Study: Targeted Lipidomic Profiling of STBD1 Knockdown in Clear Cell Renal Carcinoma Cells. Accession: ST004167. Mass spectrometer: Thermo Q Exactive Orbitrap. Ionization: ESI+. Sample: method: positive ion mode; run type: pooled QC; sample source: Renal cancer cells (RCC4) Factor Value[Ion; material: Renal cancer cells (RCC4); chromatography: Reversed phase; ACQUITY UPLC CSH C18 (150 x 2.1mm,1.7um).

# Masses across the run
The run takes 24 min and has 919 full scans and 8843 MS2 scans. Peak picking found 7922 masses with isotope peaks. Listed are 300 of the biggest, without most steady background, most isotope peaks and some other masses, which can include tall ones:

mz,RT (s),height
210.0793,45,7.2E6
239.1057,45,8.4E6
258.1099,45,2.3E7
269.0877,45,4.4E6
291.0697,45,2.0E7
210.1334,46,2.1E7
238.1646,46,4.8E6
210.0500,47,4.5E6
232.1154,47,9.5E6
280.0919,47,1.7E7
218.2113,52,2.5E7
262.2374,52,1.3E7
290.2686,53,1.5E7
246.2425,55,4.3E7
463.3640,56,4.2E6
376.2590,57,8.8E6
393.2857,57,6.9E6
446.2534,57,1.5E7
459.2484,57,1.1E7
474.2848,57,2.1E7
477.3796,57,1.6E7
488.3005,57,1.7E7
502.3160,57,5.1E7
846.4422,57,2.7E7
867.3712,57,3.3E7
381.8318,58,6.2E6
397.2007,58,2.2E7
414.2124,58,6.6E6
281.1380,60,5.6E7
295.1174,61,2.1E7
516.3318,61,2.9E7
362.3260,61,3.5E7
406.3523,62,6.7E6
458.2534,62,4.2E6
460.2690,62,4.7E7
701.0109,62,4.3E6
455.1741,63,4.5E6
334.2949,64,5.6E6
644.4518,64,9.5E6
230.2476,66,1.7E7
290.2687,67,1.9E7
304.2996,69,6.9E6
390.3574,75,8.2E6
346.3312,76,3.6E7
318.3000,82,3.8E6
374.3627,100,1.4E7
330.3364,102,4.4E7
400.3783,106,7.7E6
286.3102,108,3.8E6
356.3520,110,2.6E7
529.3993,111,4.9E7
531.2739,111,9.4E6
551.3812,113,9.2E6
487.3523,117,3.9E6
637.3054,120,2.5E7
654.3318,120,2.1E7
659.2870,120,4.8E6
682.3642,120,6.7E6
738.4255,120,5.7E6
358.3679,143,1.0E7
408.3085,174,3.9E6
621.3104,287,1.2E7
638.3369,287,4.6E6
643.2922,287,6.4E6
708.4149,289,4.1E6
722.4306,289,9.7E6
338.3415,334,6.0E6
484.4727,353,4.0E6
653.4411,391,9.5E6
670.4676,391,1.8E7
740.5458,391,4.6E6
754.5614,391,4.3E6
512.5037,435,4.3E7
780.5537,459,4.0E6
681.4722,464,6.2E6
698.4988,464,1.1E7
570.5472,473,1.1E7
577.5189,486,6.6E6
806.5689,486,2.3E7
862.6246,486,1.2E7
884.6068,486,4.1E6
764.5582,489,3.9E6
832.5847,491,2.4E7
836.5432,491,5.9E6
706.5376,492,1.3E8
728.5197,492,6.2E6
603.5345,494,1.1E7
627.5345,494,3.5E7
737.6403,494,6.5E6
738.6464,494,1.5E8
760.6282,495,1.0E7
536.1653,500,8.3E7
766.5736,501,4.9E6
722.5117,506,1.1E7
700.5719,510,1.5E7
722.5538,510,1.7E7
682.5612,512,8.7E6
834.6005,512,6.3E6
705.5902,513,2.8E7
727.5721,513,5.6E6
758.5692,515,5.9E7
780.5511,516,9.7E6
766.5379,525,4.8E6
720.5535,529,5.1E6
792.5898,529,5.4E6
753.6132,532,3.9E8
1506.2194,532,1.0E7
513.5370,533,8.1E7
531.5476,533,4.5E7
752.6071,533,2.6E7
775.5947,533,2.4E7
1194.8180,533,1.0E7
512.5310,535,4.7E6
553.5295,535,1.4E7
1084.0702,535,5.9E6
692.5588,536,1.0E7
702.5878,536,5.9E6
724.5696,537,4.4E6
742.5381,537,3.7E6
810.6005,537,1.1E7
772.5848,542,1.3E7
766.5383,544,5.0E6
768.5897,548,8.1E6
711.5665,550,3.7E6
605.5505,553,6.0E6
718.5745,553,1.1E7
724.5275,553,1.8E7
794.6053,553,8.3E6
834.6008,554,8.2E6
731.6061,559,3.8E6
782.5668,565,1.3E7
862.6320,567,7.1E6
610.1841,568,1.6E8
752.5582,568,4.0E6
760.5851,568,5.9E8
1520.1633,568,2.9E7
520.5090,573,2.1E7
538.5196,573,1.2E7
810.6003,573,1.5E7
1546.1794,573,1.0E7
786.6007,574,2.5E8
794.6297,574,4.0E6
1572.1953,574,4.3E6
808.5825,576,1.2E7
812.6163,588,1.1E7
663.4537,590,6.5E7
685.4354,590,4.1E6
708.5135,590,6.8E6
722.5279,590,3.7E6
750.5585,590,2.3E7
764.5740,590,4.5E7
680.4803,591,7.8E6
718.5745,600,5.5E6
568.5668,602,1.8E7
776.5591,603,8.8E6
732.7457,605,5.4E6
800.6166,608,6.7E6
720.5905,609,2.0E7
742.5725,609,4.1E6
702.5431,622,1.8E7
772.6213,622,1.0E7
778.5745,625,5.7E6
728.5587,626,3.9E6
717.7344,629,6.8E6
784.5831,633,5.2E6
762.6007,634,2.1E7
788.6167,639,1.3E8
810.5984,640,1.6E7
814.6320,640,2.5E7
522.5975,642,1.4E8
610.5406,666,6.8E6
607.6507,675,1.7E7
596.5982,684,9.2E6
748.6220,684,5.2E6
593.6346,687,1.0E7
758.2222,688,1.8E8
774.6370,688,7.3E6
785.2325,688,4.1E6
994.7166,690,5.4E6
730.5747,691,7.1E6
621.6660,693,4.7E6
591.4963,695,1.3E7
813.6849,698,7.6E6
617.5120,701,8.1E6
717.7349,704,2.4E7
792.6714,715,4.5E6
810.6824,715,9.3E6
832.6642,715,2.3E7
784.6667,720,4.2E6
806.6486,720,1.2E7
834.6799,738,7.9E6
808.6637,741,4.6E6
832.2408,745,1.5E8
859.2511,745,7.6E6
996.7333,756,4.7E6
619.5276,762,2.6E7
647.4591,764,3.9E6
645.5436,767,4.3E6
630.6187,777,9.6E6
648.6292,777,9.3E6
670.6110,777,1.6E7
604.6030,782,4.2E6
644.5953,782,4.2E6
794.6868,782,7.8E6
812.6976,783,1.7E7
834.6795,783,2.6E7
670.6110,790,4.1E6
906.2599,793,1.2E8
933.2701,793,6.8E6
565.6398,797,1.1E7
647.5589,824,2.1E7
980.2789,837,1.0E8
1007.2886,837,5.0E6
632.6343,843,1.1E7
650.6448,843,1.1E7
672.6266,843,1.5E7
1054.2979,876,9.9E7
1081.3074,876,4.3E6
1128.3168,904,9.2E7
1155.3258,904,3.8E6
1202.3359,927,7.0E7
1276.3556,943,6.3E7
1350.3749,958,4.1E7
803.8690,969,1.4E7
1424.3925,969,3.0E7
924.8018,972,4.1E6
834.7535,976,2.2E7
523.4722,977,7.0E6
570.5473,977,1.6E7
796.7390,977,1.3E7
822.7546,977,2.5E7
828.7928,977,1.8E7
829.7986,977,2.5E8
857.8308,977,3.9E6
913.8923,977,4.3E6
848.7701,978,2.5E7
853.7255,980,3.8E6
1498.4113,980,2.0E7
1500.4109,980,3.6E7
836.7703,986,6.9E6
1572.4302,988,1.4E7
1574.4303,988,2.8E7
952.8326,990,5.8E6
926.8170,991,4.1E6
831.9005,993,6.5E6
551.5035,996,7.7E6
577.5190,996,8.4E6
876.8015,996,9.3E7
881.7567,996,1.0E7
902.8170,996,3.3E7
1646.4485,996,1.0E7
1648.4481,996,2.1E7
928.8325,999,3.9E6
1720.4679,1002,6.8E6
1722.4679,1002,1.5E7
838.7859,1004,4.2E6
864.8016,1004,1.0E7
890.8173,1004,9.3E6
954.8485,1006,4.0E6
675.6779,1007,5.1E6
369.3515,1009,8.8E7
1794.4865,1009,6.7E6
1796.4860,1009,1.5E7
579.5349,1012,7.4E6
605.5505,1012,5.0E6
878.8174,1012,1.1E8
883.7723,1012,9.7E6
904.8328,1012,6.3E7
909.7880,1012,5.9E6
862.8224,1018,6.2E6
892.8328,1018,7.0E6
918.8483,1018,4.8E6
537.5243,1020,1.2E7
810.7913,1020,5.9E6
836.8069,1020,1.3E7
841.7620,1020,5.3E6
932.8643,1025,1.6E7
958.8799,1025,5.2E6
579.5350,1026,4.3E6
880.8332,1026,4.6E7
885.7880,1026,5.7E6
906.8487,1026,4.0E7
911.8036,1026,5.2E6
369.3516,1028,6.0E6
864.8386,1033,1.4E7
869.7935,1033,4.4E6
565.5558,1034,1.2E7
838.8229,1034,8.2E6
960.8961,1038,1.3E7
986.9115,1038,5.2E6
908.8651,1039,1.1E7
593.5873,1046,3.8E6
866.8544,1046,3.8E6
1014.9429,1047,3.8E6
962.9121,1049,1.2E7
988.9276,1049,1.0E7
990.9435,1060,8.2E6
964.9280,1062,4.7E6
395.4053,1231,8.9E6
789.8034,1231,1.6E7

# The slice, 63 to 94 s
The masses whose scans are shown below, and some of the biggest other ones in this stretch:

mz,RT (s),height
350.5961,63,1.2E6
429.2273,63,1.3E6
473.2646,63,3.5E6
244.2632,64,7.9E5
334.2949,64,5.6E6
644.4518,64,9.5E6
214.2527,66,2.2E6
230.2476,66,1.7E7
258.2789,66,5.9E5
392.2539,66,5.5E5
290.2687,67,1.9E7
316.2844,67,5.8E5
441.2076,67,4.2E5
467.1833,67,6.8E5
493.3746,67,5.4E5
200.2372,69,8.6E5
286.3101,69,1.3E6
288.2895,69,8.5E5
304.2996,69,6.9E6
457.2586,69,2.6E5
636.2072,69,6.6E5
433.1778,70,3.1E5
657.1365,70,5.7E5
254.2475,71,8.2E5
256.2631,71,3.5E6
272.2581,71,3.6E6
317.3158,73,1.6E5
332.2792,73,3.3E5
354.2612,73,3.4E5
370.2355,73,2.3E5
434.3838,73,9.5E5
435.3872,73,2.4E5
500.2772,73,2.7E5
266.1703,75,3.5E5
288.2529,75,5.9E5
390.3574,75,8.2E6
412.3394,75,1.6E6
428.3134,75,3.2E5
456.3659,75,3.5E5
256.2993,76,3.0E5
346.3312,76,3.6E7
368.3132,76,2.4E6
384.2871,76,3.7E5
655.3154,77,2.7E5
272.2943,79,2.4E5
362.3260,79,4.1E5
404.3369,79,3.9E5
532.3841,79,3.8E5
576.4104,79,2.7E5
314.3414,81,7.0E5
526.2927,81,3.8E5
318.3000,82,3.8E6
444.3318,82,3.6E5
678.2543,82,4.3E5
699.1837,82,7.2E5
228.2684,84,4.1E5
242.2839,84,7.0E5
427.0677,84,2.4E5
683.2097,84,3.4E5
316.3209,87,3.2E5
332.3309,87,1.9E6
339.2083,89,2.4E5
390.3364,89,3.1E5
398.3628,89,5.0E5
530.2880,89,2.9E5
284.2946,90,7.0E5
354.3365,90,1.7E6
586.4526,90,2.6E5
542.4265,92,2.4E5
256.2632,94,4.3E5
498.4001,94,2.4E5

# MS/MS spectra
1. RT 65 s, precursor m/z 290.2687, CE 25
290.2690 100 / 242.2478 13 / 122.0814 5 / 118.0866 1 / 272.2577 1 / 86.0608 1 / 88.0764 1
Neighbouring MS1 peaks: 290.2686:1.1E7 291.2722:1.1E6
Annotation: C16H36NO3+; most likely C16H35NO3 as [M+H]+. No structure assigned.

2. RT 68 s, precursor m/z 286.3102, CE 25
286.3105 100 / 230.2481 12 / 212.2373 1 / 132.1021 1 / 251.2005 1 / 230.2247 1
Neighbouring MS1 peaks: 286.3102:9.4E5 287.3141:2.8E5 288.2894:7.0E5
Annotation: C18H40NO+; most likely C18H39NO as [M+H]+. No structure assigned. A better scan would help confirm this.
Fragment ions:
  212.2373 = C14H30N+ (loss of C4H10O)
  230.2481 = C14H32NO+ (loss of C4H8)
  286.3105 = C18H40NO+ precursor

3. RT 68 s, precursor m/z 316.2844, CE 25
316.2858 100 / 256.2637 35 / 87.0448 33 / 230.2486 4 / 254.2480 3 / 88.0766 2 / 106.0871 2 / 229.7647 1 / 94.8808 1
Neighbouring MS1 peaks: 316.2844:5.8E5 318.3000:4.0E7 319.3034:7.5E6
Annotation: Tentatively 2-[dodecyl(2-hydroxyethyl)amino]ethyl acetate, CCCCCCCCCCCCN(CCO)CCOC(C)=O or a related isomer (C18H37NO3, [M+H]+).
Fragment ions:
  87.0448 = C4H7O2+
  88.0766 = C4H10NO+
  106.0871 = C4H12NO2+
  230.2486 = C14H32NO+ (loss of C4H6O2)
  254.2480 = C16H32NO+ (loss of C2H6O2)
  256.2637 = C16H34NO+ (loss of C2H4O2)
  316.2858 = C18H38NO3+ precursor

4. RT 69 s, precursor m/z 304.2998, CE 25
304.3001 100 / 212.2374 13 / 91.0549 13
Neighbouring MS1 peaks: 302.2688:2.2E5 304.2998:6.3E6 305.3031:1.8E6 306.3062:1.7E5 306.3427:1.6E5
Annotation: Benzododecinium, CCCCCCCCCCCC[N+](C)(C)Cc1ccccc1 or a close isomer (C21H38N, [M]+).
Fragment ions:
  91.0549 = C7H7+
  212.2374 = C14H30N+ (loss of C7H8)
  304.3001 = C21H38N+ precursor

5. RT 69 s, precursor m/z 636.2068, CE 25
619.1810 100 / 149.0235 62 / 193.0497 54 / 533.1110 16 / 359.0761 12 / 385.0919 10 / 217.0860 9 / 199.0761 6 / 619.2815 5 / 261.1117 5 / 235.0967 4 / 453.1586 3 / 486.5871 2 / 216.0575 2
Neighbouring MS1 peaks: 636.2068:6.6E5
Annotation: C33H34NO12+; most likely C33H30O12 as [M+NH4]+. No structure assigned.
Fragment ions:
  149.0235 = C8H5O3+
  193.0497 = C10H9O4+
  199.0761 = C13H11O2+
  217.0860 = C13H13O3+
  533.1110 = C28H21O11+

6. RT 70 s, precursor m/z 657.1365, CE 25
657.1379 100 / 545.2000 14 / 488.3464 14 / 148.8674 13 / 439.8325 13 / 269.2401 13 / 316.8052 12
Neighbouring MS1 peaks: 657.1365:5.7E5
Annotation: Comes out with scan 5, and the two masses fit one molecule, C33H30O12, as [M+NH4]+ there and [M+K]+ here. So this ion is probably C33H30KO12+.

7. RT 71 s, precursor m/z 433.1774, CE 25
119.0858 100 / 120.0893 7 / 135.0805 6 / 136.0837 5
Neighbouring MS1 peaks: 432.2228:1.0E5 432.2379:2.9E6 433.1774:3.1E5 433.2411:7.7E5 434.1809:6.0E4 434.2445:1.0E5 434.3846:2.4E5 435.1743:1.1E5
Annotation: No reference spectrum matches. Formula: undetermined. Small ions: 135.0805 C9H11O+, 119.0858 C9H11+. The spectrum may be mixed.

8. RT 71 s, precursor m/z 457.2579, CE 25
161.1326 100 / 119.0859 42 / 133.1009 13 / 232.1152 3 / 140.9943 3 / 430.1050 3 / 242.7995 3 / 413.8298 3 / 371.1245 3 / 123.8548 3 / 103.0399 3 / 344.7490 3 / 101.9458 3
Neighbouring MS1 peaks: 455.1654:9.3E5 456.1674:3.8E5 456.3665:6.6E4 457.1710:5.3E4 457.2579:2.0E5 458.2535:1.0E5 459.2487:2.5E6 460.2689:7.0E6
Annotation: Ion formula probably C27H37O6+. This ion alone may not settle the call.
Fragment ions:
  119.0859 = C9H11+
  133.1009 = C10H13+
  161.1326 = C12H17+

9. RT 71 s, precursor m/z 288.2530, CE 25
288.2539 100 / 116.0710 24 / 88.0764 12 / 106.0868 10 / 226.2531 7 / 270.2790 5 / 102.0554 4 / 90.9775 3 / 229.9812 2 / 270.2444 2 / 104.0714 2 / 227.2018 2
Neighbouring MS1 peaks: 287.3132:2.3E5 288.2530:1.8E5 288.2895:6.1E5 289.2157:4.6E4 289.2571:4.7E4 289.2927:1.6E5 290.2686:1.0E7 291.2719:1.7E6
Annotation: C16H34NO3+; most likely C16H33NO3 as [M+H]+. No structure assigned. The spectrum may be mixed.
Fragment ions:
  88.0764 = C4H10NO+
  102.0554 = C4H8NO2+
  104.0714 = C4H10NO2+
  106.0868 = C4H12NO2+
  116.0710 = C5H10NO2+
  226.2531 = C15H32N+ (loss of CH2O3)
  227.2018 = C14H27O2+ (loss of C2H7NO)
  270.2444 = C16H32NO2+ (loss of H2O)
  288.2539 = C16H34NO3+ precursor

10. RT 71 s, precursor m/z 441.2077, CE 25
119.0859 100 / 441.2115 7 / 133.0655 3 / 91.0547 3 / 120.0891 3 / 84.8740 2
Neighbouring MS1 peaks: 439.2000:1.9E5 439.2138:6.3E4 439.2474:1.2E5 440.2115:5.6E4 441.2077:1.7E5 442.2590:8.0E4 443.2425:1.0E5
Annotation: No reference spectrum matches. Tentative formulas, best first: C17H33N2O11+, score 0.37. Small ions: 119.0859 C9H11+.

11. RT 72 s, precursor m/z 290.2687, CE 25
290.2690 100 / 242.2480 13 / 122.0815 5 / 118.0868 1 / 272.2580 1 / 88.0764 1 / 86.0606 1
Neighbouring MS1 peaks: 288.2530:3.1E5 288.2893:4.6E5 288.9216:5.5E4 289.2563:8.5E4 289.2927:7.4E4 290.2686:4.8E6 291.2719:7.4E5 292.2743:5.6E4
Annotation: C16H36NO3+; most likely C16H35NO3 as [M+H]+. No structure assigned.
Structure candidates for C16H35NO3 [M+H]+, most likely first:
  N,N-bis(2-hydroxyethyl)dodecan-1-amine oxide, CCCCCCCCCCCC[N+]([O-])(CCO)CCO: 0.46
  none of these: 0.54
Fragment ions:
  86.0606 = C4H8NO+
  88.0764 = C4H10NO+
  118.0868 = C5H12NO2+
  122.0815 = C4H12NO3+
  242.2480 = C15H32NO+ (loss of CH4O2)
  290.2690 = C16H36NO3+ precursor

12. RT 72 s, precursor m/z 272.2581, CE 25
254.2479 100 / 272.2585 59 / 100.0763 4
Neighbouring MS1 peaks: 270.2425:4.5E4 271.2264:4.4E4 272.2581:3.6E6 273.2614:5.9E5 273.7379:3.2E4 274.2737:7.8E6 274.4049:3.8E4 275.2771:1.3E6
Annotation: The ion is C16H34NO2+.

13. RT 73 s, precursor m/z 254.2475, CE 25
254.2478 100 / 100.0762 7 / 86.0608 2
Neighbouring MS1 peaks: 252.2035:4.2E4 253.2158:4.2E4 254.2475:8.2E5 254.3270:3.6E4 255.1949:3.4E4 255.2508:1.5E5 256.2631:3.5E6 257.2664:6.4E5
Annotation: The ion is C16H32NO+.
Fragment ions:
  86.0608 = C4H8NO+
  100.0762 = C5H10NO+
  254.2478 = C16H32NO+ precursor

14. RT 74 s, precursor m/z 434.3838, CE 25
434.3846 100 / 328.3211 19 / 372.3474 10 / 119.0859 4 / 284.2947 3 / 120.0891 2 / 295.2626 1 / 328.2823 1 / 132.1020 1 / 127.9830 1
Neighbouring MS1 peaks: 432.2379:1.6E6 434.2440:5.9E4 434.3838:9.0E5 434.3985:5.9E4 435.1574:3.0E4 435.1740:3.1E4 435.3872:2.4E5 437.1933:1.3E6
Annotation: Ion formula probably C24H52NO5+.

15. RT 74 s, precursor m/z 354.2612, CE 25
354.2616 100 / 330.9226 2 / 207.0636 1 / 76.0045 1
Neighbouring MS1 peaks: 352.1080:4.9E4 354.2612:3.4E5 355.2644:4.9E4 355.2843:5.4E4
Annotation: The ion is C18H37NNaO4+. This ion alone may not settle the call.

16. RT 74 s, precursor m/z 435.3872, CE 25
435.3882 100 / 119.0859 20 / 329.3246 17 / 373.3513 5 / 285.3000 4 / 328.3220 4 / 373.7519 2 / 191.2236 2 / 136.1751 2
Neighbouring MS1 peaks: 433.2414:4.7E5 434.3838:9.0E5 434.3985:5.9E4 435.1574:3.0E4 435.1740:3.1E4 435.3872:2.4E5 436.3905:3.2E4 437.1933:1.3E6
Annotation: The ion is C24H52NO5+. The selected precursor is its M+1 isotope peak.

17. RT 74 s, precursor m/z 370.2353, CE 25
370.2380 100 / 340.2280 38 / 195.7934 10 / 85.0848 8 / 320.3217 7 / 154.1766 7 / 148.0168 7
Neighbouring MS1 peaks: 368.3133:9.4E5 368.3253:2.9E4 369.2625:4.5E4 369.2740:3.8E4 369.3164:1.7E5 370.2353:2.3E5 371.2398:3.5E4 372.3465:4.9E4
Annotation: Appears at about the same time as scan 15, and together they fit one molecule, C18H37NO4, as [M+Na]+ there and [M+K]+ here. The ion is then C18H37KNO4+.

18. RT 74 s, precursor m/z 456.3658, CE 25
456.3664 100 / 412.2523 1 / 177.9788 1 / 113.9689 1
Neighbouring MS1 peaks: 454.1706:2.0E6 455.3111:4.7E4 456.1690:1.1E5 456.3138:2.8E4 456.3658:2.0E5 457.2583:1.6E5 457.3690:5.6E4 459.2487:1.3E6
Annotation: The ion is C24H51NNaO5+. This ion alone may not settle the call.

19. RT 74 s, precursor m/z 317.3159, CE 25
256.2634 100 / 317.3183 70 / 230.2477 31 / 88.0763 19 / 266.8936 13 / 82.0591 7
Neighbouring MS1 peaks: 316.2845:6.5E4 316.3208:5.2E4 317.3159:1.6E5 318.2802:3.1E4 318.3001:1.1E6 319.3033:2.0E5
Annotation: Ion formula probably C18H41N2O2+. This ion alone may not settle the call.

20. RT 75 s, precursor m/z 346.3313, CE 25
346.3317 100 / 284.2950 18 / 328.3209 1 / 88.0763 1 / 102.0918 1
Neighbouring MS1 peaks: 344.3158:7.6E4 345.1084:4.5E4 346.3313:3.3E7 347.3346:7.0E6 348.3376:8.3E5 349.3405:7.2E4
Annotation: The ion is C20H44NO3+.

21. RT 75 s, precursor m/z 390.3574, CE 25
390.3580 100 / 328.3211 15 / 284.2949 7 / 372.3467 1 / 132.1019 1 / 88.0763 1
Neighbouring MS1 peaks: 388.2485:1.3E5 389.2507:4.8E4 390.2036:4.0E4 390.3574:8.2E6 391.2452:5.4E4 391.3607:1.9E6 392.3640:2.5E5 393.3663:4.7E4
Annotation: Ion formula probably C22H48NO4+.

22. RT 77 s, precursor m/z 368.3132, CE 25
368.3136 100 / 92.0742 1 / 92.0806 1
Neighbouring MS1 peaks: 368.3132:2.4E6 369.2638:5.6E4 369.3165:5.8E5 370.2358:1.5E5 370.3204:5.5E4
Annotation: Appears at about the same time as scan 20, and the two masses fit one molecule, C20H43NO3, as [M+H]+ there and [M+Na]+ here. So this ion is probably C20H43NNaO3+.

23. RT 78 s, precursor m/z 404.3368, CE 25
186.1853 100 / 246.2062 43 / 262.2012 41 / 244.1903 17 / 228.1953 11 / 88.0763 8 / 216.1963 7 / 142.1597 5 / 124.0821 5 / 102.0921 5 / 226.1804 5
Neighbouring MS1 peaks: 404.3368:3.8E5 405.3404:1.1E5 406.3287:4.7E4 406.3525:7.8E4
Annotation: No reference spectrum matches. Formula: undetermined. Small ions: 142.1597 C9H20N+, 88.0763 C4H10NO+.

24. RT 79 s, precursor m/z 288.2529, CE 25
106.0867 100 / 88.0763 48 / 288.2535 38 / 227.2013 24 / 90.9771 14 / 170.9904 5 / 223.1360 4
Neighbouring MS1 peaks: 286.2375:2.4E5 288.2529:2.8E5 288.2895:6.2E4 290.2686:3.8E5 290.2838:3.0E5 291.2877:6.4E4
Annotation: Lauryl diethanolamide, CCCCCCCCCCCC(=O)N(CCO)CCO or a close isomer (C16H33NO3, [M+H]+).
Structure candidates for C16H33NO3 [M+H]+, most likely first:
  Lauryl diethanolamide, CCCCCCCCCCCC(=O)N(CCO)CCO: 0.16
  none of these: 0.84
Fragment ions:
  88.0763 = C4H10NO+
  106.0867 = C4H12NO2+
  227.2013 = C14H27O2+ (loss of C2H7NO)
  288.2535 = C16H34NO3+ precursor

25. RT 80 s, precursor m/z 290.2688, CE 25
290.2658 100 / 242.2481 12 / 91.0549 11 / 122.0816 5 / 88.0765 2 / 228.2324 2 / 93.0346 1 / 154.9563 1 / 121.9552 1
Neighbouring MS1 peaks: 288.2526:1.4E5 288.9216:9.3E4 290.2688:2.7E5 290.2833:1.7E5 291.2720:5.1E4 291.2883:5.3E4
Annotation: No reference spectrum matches. Tentative formulas, best first: C16H36NO3+, score 0.88. Assuming C16H36NO3+: assigned ions: 242.2481 C15H32NO+, 228.2324 C14H30NO+, 122.0816 C4H12NO3+, 91.0549 C7H7+, 88.0765 C4H10NO+.

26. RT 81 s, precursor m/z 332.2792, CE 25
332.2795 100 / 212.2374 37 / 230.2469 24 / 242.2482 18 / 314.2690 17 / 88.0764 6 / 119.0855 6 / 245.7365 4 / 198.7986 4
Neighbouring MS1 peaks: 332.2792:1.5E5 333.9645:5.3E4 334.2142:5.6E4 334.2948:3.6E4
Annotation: Appears at about the same time as scan 15, and the two masses fit one molecule, C18H37NO4, as [M+Na]+ there and [M+H]+ here. That would make the ion C18H38NO4+.
Structure candidates for C18H37NO4 [M+H]+, most likely first:
  1-dodecyl-2-(hydroxymethyl)piperidine-3,4,5-triol, CCCCCCCCCCCCN1CC(O)C(O)C(O)C1CO: 0.22
  carboxymethyl-dodecyl-bis(2-hydroxyethyl)azanium, CCCCCCCCCCCC[N+](CCO)(CCO)CC(=O)[O-]: 0.11
  CC(C)CCCCCCCCCN1CC(O)C(O)C(O)C1CO: 0.04
  none of these: 0.63
Fragment ions:
  88.0764 = C4H10NO+
  119.0855 = C9H11+
  212.2374 = C14H30N+
  242.2482 = C15H32NO+ (loss of C3H6O3)
  332.2795 = C18H38NO4+ precursor

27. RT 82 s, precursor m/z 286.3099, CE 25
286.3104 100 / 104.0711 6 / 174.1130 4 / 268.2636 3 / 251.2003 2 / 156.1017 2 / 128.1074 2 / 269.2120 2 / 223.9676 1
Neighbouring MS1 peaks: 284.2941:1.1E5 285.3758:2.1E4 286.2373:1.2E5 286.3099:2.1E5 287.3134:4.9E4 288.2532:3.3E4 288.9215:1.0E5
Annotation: Ion formula probably C18H40NO+. A better scan would help confirm this.

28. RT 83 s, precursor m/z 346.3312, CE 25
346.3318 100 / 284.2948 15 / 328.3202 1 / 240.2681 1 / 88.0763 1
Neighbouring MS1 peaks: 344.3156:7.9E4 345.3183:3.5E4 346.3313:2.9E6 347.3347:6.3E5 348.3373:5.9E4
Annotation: The ion is C20H44NO3+.

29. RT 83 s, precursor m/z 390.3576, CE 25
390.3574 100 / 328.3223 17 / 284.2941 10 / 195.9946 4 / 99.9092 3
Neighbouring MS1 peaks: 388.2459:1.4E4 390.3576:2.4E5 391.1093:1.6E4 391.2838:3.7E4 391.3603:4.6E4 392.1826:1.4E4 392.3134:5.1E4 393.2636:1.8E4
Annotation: Ion formula probably C22H48NO4+. This ion alone may not settle the call.

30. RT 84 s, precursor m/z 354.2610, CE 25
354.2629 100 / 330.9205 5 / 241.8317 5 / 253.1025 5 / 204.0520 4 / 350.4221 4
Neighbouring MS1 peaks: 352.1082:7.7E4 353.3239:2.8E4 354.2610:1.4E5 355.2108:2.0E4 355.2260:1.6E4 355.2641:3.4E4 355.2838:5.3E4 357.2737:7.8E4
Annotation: Ion formula probably C18H37NNaO4+. This ion alone may not settle the call.

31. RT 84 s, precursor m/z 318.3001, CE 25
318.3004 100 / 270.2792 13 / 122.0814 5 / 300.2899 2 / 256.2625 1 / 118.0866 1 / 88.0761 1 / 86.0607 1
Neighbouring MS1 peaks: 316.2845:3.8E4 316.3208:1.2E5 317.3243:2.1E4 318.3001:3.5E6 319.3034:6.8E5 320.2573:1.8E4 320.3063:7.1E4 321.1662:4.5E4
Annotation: The ion is C18H40NO3+.

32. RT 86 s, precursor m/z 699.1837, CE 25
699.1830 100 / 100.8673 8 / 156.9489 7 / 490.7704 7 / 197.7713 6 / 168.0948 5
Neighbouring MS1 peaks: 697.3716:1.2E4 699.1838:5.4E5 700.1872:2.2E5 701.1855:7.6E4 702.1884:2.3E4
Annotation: Ion formula probably C36H36KO12+. This ion alone may not settle the call.

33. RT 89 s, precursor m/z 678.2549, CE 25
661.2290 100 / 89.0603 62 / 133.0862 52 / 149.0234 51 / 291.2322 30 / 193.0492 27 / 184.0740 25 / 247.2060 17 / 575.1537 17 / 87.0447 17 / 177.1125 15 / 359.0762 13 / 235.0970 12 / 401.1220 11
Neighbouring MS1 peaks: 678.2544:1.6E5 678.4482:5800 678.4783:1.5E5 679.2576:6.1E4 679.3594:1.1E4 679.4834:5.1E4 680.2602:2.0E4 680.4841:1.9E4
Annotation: Comes out with scan 32, and together they fit one molecule, C36H36O12, as [M+K]+ there and [M+NH4]+ here. That would make the ion C36H40NO12+.
Structure candidates for C36H36O12 [M+NH4]+, most likely first:
  CC1(C)COC(=O)c2ccc(cc2)C(=O)OCCOC(=O)c2ccc(cc2)C(=O)OCC(C)(C)COC(=O)c2ccc(cc2)C(=O)OC1 (in silico): 0.06
  CC1(C)COC(=O)c2cccc(c2)C(=O)OCCOC(=O)c2cccc(c2)C(=O)OCC(C)(C)COC(=O)c2cccc(c2)C(=O)OC1 (in silico): 0.05
  none of these: 0.89
Fragment ions:
  87.0447 = C4H7O2+
  89.0603 = C4H9O2+
  133.0862 = C6H13O3+
  149.0234 = C8H5O3+
  177.1125 = C8H17O4+
  235.0970 = C13H15O4+
  247.2060 = C17H27O+
  291.2322 = C19H31O2+
  661.2290 = C36H37O12+ (loss of NH3)

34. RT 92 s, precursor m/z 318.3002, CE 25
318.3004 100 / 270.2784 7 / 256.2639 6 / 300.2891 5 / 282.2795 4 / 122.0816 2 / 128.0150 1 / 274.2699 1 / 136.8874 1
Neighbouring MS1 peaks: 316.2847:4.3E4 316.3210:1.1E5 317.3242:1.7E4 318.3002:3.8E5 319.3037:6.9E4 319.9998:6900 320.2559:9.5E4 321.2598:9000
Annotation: The ion is C18H40NO3+. A better scan would help confirm this.

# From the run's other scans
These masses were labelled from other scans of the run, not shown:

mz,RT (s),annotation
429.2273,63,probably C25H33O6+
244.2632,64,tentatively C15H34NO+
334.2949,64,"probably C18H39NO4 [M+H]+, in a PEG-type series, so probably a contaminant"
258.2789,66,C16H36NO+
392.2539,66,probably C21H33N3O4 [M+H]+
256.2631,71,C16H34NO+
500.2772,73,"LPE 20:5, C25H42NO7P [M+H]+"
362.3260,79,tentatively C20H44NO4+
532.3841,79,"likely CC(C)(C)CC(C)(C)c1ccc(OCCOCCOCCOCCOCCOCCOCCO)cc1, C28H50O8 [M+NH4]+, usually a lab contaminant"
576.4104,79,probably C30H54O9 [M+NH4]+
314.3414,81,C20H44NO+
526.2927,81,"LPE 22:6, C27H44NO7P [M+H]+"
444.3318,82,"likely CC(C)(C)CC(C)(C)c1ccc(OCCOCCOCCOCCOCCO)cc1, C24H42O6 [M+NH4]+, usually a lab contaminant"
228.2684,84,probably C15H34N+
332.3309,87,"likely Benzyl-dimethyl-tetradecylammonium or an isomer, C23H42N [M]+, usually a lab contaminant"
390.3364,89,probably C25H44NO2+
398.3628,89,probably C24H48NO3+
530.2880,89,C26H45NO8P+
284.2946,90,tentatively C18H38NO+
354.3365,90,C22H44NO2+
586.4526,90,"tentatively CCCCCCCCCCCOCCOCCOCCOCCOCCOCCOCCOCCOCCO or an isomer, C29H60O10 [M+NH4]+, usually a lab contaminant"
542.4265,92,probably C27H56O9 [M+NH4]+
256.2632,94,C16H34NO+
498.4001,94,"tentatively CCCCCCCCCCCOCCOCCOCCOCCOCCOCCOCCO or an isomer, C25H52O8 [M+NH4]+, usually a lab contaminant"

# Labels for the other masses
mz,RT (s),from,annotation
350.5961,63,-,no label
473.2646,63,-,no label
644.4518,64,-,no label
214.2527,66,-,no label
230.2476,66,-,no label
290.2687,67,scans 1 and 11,"probably C16H35NO3 [M+H]+, in a PEG-type series, so probably a contaminant"
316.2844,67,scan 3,"tentatively 2-[dodecyl(2-hydroxyethyl)amino]ethyl acetate or an isomer, C18H37NO3 [M+H]+, usually a lab contaminant"
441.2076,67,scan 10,no label
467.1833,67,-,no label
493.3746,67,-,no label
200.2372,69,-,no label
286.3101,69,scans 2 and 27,"probably C18H39NO [M+H]+, in a PEG-type series, so probably a contaminant"
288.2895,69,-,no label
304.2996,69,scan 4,"Benzododecinium or an isomer, C21H38N [M]+, usually a lab contaminant"
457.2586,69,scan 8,tentatively C27H37O6+
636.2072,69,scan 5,probably C33H30O12 [M+NH4]+
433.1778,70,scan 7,no label
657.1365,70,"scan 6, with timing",probably [M+K]+ of the molecule that gives 636.2072 (C33H30O12)
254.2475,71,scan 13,C16H32NO+
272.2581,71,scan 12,probably C16H34NO2+
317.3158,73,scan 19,tentatively C18H41N2O2+
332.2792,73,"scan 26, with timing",probably [M+H]+ of the molecule that gives 354.2612 (C18H37NO4)
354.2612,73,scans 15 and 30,"probably C18H37NNaO4+, which with 332.2792 and 370.2355 fits [M+Na]+ of C18H37NO4"
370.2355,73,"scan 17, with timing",probably [M+K]+ of the molecule that gives 354.2612 (C18H37NO4)
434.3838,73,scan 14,tentatively C24H52NO5+
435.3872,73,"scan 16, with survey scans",probably an isotope peak of 434.3838
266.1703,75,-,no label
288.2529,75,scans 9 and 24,"Lauryl diethanolamide or an isomer, C16H33NO3 [M+H]+, usually a lab contaminant"
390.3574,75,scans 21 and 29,"tentatively C22H48NO4+, which with 412.3394 and 428.3134 fits [M+H]+ of C22H47NO4"
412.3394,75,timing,probably [M+Na]+ of the molecule that gives 390.3574 (tentatively C22H47NO4)
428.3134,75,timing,probably [M+K]+ of the molecule that gives 390.3574 (tentatively C22H47NO4)
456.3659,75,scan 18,probably C24H51NNaO5+
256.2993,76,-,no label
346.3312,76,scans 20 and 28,"probably C20H44NO3+, which with 368.3132 and 384.2871 fits [M+H]+ of C20H43NO3"
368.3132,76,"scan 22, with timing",probably [M+Na]+ of the molecule that gives 346.3312 (C20H43NO3)
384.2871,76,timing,probably [M+K]+ of the molecule that gives 346.3312 (C20H43NO3)
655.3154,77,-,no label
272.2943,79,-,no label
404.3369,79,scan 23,no label
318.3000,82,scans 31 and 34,probably C18H40NO3+
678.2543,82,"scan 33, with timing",probably [M+NH4]+ of the molecule that gives 699.1837 (tentatively C36H36O12)
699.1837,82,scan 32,"tentatively C36H36KO12+, which with 683.2097 and 678.2543 fits [M+K]+ of C36H36O12"
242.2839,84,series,"likely an ethoxylated polymer, one of a series 44.026 Da apart in neutral mass"
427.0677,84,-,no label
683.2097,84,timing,probably [M+Na]+ of the molecule that gives 699.1837 (tentatively C36H36O12)
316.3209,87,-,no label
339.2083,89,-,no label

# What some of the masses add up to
- At 69 s, 2 masses probably come from one molecule, C33H30O12: 636.2072 [M+NH4]+ and 657.1365 [M+K]+.
- At 73 s, 3 masses probably come from one molecule, C18H37NO4: 354.2612 [M+Na]+, 332.2792 [M+H]+ and 370.2355 [M+K]+.
- At 75 s, 3 masses probably come from one molecule, C22H47NO4: 390.3574 [M+H]+, 412.3394 [M+Na]+ and 428.3134 [M+K]+.
- At 76 s, 3 masses probably come from one molecule, C20H43NO3: 346.3312 [M+H]+, 368.3132 [M+Na]+ and 384.2871 [M+K]+.
- At 82 s, 3 masses probably come from one molecule, C36H36O12: 699.1837 [M+K]+, 683.2097 [M+Na]+ and 678.2543 [M+NH4]+.